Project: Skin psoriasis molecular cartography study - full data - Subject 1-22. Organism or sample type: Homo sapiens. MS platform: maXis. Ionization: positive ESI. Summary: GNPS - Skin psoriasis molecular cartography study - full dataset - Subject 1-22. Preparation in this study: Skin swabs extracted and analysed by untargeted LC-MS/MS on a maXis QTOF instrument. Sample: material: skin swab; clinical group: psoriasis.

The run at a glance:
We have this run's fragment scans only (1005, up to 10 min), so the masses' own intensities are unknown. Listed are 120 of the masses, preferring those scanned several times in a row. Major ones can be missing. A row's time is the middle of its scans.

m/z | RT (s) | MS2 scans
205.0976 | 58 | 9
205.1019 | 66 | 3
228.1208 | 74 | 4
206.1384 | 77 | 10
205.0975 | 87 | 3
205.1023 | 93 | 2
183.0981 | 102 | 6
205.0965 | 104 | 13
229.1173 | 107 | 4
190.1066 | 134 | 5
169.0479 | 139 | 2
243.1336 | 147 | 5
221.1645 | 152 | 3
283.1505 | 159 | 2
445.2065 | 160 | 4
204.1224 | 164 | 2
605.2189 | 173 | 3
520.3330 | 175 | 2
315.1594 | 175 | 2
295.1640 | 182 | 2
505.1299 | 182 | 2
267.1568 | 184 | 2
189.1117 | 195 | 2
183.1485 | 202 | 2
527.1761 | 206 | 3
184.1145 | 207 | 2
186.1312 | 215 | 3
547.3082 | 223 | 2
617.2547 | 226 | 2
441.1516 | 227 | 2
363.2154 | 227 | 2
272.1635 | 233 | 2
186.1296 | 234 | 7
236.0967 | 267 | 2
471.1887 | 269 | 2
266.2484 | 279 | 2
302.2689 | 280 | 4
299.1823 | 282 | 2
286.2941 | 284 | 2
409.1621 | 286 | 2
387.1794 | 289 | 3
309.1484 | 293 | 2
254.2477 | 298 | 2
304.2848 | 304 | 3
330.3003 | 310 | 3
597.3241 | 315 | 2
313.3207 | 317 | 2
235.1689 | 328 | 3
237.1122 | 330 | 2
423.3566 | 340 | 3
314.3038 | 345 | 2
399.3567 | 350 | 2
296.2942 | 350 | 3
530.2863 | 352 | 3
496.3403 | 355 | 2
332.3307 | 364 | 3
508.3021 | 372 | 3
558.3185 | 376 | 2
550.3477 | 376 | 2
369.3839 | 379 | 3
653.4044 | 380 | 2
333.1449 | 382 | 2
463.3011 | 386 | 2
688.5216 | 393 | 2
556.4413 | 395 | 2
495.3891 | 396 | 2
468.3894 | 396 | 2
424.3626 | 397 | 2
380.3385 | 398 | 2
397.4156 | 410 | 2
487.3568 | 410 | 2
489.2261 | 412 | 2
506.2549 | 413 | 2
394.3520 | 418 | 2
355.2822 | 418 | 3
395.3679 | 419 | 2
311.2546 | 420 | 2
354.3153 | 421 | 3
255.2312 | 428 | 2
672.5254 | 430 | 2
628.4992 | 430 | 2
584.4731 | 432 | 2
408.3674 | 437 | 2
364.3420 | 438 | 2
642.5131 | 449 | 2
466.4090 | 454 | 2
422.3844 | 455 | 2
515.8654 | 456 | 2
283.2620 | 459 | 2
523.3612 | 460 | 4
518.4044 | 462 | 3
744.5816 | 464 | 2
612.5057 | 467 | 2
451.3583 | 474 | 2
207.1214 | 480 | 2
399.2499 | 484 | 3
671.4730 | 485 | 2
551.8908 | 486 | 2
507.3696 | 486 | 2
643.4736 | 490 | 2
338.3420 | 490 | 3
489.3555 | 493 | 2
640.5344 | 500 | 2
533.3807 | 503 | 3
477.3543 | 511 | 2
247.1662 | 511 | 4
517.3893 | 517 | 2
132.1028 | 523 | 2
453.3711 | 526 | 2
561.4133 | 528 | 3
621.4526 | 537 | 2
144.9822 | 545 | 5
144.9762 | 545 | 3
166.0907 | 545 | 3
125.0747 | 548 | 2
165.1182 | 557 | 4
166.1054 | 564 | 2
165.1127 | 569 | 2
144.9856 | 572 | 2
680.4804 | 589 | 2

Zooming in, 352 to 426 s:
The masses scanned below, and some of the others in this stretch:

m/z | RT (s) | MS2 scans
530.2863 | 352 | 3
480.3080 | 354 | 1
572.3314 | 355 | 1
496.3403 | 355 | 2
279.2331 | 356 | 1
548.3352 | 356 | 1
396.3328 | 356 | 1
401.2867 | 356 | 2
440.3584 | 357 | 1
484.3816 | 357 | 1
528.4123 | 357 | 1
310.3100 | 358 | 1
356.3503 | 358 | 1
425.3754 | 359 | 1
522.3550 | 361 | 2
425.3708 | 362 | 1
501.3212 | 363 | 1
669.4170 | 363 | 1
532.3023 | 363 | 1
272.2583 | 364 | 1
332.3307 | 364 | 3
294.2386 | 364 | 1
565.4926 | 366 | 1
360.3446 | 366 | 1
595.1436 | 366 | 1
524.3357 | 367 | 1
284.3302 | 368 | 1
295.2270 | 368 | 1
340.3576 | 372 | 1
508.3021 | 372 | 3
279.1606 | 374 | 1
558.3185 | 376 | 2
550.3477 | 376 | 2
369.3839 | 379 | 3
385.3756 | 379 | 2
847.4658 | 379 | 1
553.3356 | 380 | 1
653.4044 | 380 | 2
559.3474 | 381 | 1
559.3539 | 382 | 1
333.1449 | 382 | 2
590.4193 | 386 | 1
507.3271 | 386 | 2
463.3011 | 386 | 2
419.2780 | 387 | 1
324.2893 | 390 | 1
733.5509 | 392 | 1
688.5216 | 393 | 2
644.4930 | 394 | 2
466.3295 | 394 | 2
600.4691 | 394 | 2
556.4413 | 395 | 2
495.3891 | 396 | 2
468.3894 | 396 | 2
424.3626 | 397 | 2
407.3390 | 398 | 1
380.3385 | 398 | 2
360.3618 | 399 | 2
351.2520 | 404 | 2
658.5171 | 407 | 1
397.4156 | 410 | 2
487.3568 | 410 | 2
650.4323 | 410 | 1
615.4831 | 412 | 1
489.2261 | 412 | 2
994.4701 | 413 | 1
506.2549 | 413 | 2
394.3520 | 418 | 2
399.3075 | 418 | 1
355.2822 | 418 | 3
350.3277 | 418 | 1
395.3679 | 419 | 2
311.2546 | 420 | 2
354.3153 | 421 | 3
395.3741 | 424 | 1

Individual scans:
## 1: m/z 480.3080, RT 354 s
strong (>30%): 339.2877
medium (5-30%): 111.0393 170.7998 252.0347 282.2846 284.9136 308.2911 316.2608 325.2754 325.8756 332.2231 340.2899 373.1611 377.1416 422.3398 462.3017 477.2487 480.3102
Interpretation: Level 3: LPE 18:1 | C23H46NO7P | [M+H]+.
Annotated peaks:
- m/z 480.3102 C23H47NO7P+ (precursor)
- m/z 339.2877 C21H39O3+ (loss of C2H8NO4P)
- m/z 332.2231 C20H30NO3+
- m/z 325.2754 C20H37O3+ (loss of C3H10NO4P)

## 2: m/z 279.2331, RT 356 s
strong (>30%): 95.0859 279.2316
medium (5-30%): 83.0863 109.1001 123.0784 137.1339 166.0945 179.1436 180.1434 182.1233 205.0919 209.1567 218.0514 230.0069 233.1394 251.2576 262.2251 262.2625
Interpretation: Composition C18H31O2+; not identified further. A better scan would help confirm this.

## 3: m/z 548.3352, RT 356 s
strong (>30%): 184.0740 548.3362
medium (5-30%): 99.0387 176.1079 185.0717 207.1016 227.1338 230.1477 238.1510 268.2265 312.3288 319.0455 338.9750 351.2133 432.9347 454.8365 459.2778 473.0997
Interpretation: Best ion formula, uncertain: C27H51NO8P+.
Annotated peaks:
- m/z 548.3362 C27H51NO8P+ (precursor)
- m/z 268.2265 C16H30NO2+
- m/z 207.1016 C12H15O3+
- m/z 184.0740 C5H15NO4P+
- m/z 176.1079 C11H14NO+

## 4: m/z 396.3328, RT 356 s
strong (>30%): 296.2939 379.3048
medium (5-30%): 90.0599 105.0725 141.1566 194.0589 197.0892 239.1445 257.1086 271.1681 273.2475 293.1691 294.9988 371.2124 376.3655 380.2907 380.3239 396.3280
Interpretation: Best ion formula, uncertain: C20H46NO6+. Class: Organooxygen compounds. A better scan would help confirm this.
Annotated peaks:
- m/z 396.3280 C20H46NO6+ (precursor)
- m/z 379.3048 C20H43O6+ (loss of NH3)
- m/z 296.2939 C19H38NO+

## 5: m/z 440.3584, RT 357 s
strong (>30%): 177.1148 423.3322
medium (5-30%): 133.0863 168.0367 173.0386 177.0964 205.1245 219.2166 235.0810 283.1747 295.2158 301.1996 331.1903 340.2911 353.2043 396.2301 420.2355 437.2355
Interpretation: Composition C22H50NO7+; not identified further. A better scan would help confirm this.

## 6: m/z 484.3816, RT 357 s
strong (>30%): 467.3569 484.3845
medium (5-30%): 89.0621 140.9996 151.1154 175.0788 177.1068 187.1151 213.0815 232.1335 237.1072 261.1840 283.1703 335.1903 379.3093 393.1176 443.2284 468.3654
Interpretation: Composition C24H54NO8+; not identified further. A better scan would help confirm this.

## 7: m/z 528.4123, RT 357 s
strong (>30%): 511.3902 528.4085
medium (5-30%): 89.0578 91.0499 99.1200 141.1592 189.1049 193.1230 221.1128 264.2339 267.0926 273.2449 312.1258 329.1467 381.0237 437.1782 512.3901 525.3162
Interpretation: Best ion formula, uncertain: C26H58NO9+. A better scan would help confirm this.

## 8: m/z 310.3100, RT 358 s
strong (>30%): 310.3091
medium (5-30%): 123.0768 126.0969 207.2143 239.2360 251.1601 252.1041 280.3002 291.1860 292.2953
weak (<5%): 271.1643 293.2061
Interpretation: Best ion formula, uncertain: C20H40NO+.

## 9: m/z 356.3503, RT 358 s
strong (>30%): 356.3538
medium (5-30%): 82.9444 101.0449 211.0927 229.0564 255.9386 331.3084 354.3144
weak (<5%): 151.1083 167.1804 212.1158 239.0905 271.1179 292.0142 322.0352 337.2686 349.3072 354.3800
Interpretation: Best ion formula, uncertain: C22H46NO2+. A better scan would help confirm this.

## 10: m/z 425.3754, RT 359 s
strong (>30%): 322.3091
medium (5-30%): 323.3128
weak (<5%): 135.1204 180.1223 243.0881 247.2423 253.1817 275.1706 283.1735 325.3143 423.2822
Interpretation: Tentatively CCCCCCCCC=CCCCCCCCC(=O)NCCC[N+](C)(C)CC(=O)[O-] or a related isomer (C25H48N2O3, [M+H]+). A better scan would help confirm this.
Annotated peaks:
- m/z 322.3091 C21H40NO+ (loss of C4H9NO2)

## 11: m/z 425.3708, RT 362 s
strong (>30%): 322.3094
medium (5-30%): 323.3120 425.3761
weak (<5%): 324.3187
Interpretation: Tentatively CCCCCCCCC=CCCCCCCCC(=O)NCCC[N+](C)(C)CC(=O)[O-] or a related isomer (C25H48N2O3, [M+H]+).
Annotated peaks:
- m/z 425.3761 C25H49N2O3+ (precursor)
- m/z 322.3094 C21H40NO+ (loss of C4H9NO2)

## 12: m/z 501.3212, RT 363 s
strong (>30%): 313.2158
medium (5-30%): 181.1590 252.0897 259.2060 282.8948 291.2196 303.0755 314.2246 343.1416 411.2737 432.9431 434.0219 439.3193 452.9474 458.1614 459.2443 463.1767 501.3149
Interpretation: Best ion formula, uncertain: C30H45O6+.

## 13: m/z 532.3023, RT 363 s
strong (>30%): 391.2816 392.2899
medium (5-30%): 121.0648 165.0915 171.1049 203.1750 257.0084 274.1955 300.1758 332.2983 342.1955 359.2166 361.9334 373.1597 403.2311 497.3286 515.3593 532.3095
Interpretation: Best ion formula, uncertain: C26H47NO8P+. Class: Glycerophospholipids.
Annotated peaks:
- m/z 392.2899 C20H43NO4P+ (loss of C6H4O4)
- m/z 391.2816 C24H39O4+ (loss of C2H8NO4P)
- m/z 359.2166 C15H36O7P+ (loss of C11H11NO)
- m/z 342.1955 C18H31O4P+•
- m/z 171.1049 C12H13N+•
- m/z 165.0915 C10H13O2+
- m/z 121.0648 C8H9O+

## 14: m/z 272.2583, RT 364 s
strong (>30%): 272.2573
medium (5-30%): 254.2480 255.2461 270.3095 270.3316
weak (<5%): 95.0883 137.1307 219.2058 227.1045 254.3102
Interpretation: Composition C16H34NO2+; not identified further. A better scan would help confirm this.

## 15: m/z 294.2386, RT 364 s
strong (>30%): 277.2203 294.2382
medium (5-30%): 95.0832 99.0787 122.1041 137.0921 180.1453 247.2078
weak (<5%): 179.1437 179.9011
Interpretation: Best ion formula, uncertain: C16H33NNaO2+. Another ion of the same compound would help confirm this.

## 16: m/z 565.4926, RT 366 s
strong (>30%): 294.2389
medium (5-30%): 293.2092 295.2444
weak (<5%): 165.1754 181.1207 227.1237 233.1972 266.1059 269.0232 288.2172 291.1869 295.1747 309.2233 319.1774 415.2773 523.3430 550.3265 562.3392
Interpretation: Best ion formula, uncertain: C32H66N2NaO4+. Another ion of the same compound would help confirm this.
Annotated peaks:
- m/z 294.2389 C16H33NNaO2+

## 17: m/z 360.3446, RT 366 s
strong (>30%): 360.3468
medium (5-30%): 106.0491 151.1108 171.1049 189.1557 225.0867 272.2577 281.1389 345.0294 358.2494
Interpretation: Best ion formula, uncertain: C21H46NO3+. A better scan would help confirm this.

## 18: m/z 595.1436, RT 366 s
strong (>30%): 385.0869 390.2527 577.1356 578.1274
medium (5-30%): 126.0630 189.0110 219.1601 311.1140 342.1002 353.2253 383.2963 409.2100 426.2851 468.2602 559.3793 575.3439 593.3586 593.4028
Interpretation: Best ion formula, uncertain: C30H27O13+. Some main peaks are unassigned, so the spectrum may be mixed.

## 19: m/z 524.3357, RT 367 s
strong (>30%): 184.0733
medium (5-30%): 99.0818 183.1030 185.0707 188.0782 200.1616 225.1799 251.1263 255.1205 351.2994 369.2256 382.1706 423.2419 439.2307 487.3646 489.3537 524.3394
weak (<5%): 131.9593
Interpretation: Best ion formula, uncertain: C25H51NO8P+. Class: Glycerophospholipids.
Annotated peaks:
- m/z 524.3394 C25H51NO8P+ (precursor)
- m/z 351.2994 C19H44O3P+ (loss of C6H7NO5)
- m/z 255.1205 C13H19O5+
- m/z 251.1263 C14H19O4+
- m/z 184.0733 C5H15NO4P+

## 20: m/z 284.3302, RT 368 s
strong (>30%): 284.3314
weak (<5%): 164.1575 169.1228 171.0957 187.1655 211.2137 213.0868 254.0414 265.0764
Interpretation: Best ion formula, uncertain: C19H42N+.

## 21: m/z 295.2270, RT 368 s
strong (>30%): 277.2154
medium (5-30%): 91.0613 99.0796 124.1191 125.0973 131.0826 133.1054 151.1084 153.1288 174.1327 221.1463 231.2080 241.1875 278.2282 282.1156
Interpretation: Likely formula C18H30O3 ([M+H]+, ion C18H31O3+).

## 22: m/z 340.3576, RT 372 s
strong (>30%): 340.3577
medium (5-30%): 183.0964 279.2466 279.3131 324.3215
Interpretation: Best ion formula, uncertain: C22H46NO+.

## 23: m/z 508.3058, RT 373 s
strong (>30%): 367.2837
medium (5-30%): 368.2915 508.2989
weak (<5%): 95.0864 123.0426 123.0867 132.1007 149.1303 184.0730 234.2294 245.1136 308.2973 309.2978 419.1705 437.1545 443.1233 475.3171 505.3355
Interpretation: Likely formula C24H46NO8P ([M+H]+, ion C24H47NO8P+). Class: Glycerophospholipids.
Candidates for C24H46NO8P [M+H]+, with the chance of each:
- CCCCCCCCC=CCCCCCCCC(=O)OCC(COP(=O)(O)OCCN)OC=O (in silico) 0.07
- CCCCCCCCC=CCCCCCCCC(=O)OC(COC=O)COP(=O)(O)OCCN (in silico) 0.05
- not listed 0.88
Annotated peaks:
- m/z 508.2989 C24H47NO8P+ (precursor)
- m/z 368.2915 C18H43NO4P+ (loss of C6H4O4)
- m/z 367.2837 C22H39O4+ (loss of C2H8NO4P)
- m/z 184.0730 C5H15NO4P+
- m/z 95.0864 C7H11+

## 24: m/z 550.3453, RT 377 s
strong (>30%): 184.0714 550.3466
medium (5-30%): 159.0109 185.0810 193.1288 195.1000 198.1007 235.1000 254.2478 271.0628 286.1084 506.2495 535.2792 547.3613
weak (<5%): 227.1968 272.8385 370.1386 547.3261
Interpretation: Best ion formula, uncertain: C27H53NO8P+. A better scan would help confirm this.
Annotated peaks:
- m/z 550.3466 C27H53NO8P+ (precursor)
- m/z 254.2478 C16H32NO+
- m/z 195.1000 C11H15O3+
- m/z 185.0810 C9H13O4+

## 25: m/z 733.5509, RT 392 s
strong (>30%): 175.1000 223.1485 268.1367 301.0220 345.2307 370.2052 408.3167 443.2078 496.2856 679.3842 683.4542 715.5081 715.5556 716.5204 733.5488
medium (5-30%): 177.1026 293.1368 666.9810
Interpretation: Best ion formula, uncertain: C36H78NO13+. The selected precursor is its M+1 isotope peak.

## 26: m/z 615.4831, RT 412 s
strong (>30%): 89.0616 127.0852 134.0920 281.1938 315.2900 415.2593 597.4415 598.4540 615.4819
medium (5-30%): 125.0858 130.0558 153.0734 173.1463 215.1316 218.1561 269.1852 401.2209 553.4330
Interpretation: Neutral losses: NH3 to 598.4540.

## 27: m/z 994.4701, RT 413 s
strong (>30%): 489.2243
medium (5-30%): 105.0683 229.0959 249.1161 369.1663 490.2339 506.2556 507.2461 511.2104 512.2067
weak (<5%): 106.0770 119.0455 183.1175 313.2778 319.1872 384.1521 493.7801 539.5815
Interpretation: Likely formula C30H32O6 ([2M+NH4]+, ion C60H68NO12+). Another ion of the same compound would help confirm this.
Annotated peaks:
- m/z 512.2067 C31H30NO6+
- m/z 511.2104 C32H31O6+
- m/z 384.1521 C14H26NO11+
- m/z 369.1663 C29H21+
- m/z 249.1161 C17H15NO+•
- m/z 183.1175 C14H15+

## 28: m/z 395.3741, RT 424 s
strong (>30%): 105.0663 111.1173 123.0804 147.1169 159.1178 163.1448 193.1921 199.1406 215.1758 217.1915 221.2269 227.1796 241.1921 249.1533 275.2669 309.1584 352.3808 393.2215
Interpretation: Low-mass fragments fit 159.1178 C12H15+, 147.1169 C11H15+, 111.1173 C8H15+.

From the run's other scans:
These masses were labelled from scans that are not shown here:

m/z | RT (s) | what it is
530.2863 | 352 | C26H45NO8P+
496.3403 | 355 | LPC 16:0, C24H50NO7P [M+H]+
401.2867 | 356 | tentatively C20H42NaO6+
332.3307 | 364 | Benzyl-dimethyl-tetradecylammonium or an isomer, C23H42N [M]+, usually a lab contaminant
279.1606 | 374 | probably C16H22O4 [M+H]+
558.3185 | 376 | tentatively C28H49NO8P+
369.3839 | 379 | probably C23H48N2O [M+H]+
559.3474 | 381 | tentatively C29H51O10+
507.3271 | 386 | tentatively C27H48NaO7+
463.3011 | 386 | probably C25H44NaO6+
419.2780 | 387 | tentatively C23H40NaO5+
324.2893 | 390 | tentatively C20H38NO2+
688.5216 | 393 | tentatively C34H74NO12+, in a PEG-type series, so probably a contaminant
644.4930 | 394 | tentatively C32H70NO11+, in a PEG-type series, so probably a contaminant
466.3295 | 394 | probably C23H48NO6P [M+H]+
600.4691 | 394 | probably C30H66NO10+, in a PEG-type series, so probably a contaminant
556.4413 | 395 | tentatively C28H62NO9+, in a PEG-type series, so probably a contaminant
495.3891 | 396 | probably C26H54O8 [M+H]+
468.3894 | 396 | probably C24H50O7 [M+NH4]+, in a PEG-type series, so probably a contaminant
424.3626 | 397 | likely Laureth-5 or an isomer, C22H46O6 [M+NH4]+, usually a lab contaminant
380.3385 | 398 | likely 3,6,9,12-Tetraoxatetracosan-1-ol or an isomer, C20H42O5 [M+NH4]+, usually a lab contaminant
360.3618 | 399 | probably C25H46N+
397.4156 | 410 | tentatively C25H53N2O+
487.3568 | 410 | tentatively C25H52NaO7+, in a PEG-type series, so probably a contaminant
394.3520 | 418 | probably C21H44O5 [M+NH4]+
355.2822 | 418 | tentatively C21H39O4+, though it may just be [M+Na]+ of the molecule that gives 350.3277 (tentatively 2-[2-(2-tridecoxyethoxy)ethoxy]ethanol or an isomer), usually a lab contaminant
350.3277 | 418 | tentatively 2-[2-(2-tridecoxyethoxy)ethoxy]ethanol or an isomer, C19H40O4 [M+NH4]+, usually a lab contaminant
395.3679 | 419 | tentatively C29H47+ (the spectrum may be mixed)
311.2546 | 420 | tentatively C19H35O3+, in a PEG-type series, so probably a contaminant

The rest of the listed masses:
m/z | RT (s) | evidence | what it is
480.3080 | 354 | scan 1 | LPE 18:1, C23H46NO7P [M+H]+
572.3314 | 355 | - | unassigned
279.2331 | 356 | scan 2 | probably C18H31O2+
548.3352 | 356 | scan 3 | tentatively C27H51NO8P+
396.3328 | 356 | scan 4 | tentatively C20H46NO6+
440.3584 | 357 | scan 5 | probably C22H50NO7+
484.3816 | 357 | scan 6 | probably C24H54NO8+
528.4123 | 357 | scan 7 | tentatively C26H58NO9+
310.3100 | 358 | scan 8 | tentatively C20H40NO+
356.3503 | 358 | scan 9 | tentatively C22H46NO2+
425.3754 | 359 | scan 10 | tentatively CCCCCCCCC=CCCCCCCCC(=O)NCCC[N+](C)(C)CC(=O)[O-] or an isomer, C25H48N2O3 [M+H]+, usually a lab contaminant
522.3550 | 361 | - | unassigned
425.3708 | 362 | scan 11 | tentatively CCCCCCCCC=CCCCCCCCC(=O)NCCC[N+](C)(C)CC(=O)[O-] or an isomer, C25H48N2O3 [M+H]+, usually a lab contaminant
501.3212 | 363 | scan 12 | tentatively C30H45O6+
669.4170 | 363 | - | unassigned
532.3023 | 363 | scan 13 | tentatively C26H47NO8P+
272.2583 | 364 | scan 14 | probably C16H34NO2+
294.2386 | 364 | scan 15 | tentatively C16H33NNaO2+
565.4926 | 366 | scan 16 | tentatively C32H66N2NaO4+
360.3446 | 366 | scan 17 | tentatively C21H46NO3+
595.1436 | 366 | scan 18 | tentatively C30H27O13+ (the spectrum may be mixed)
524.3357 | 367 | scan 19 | tentatively C25H51NO8P+
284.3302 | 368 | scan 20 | tentatively C19H42N+
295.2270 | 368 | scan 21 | probably C18H30O3 [M+H]+
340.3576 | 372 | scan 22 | tentatively C22H46NO+
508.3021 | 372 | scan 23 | probably C24H46NO8P [M+H]+
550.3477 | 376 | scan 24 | tentatively C27H53NO8P+
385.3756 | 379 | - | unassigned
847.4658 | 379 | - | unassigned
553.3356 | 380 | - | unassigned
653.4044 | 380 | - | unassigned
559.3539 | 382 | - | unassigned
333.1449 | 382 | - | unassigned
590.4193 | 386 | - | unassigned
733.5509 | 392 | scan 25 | perhaps an isotope peak of C36H78NO13+
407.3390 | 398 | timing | probably [M+H]+ of the molecule that gives 424.3626 (likely Laureth-5 or an isomer), usually a lab contaminant
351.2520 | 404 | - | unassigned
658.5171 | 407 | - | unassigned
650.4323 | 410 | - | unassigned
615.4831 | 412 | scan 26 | unassigned
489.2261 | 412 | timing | probably [M+H]+ of the molecule that gives 994.4701 (C30H32O6)
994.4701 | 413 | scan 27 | probably C30H32O6 [2M+NH4]+
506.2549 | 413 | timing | probably [M+NH4]+ of the molecule that gives 994.4701 (C30H32O6)
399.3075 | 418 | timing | probably [M+Na]+ of the molecule that gives 394.3520 (C21H44O5)
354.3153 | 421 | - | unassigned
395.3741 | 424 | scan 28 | unassigned

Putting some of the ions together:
- At 397 s, 2 masses probably come from one molecule, likely Laureth-5 or an isomer (C22H46O6), usually a lab contaminant: 424.3626 [M+NH4]+ and 407.3390 [M+H]+.
- At 413 s, 3 masses probably come from one molecule, C30H32O6: 994.4701 [2M+NH4]+, 489.2261 [M+H]+ and 506.2549 [M+NH4]+.
- At 418 s, 2 masses probably come from one molecule, C21H44O5: 394.3520 [M+NH4]+ and 399.3075 [M+Na]+.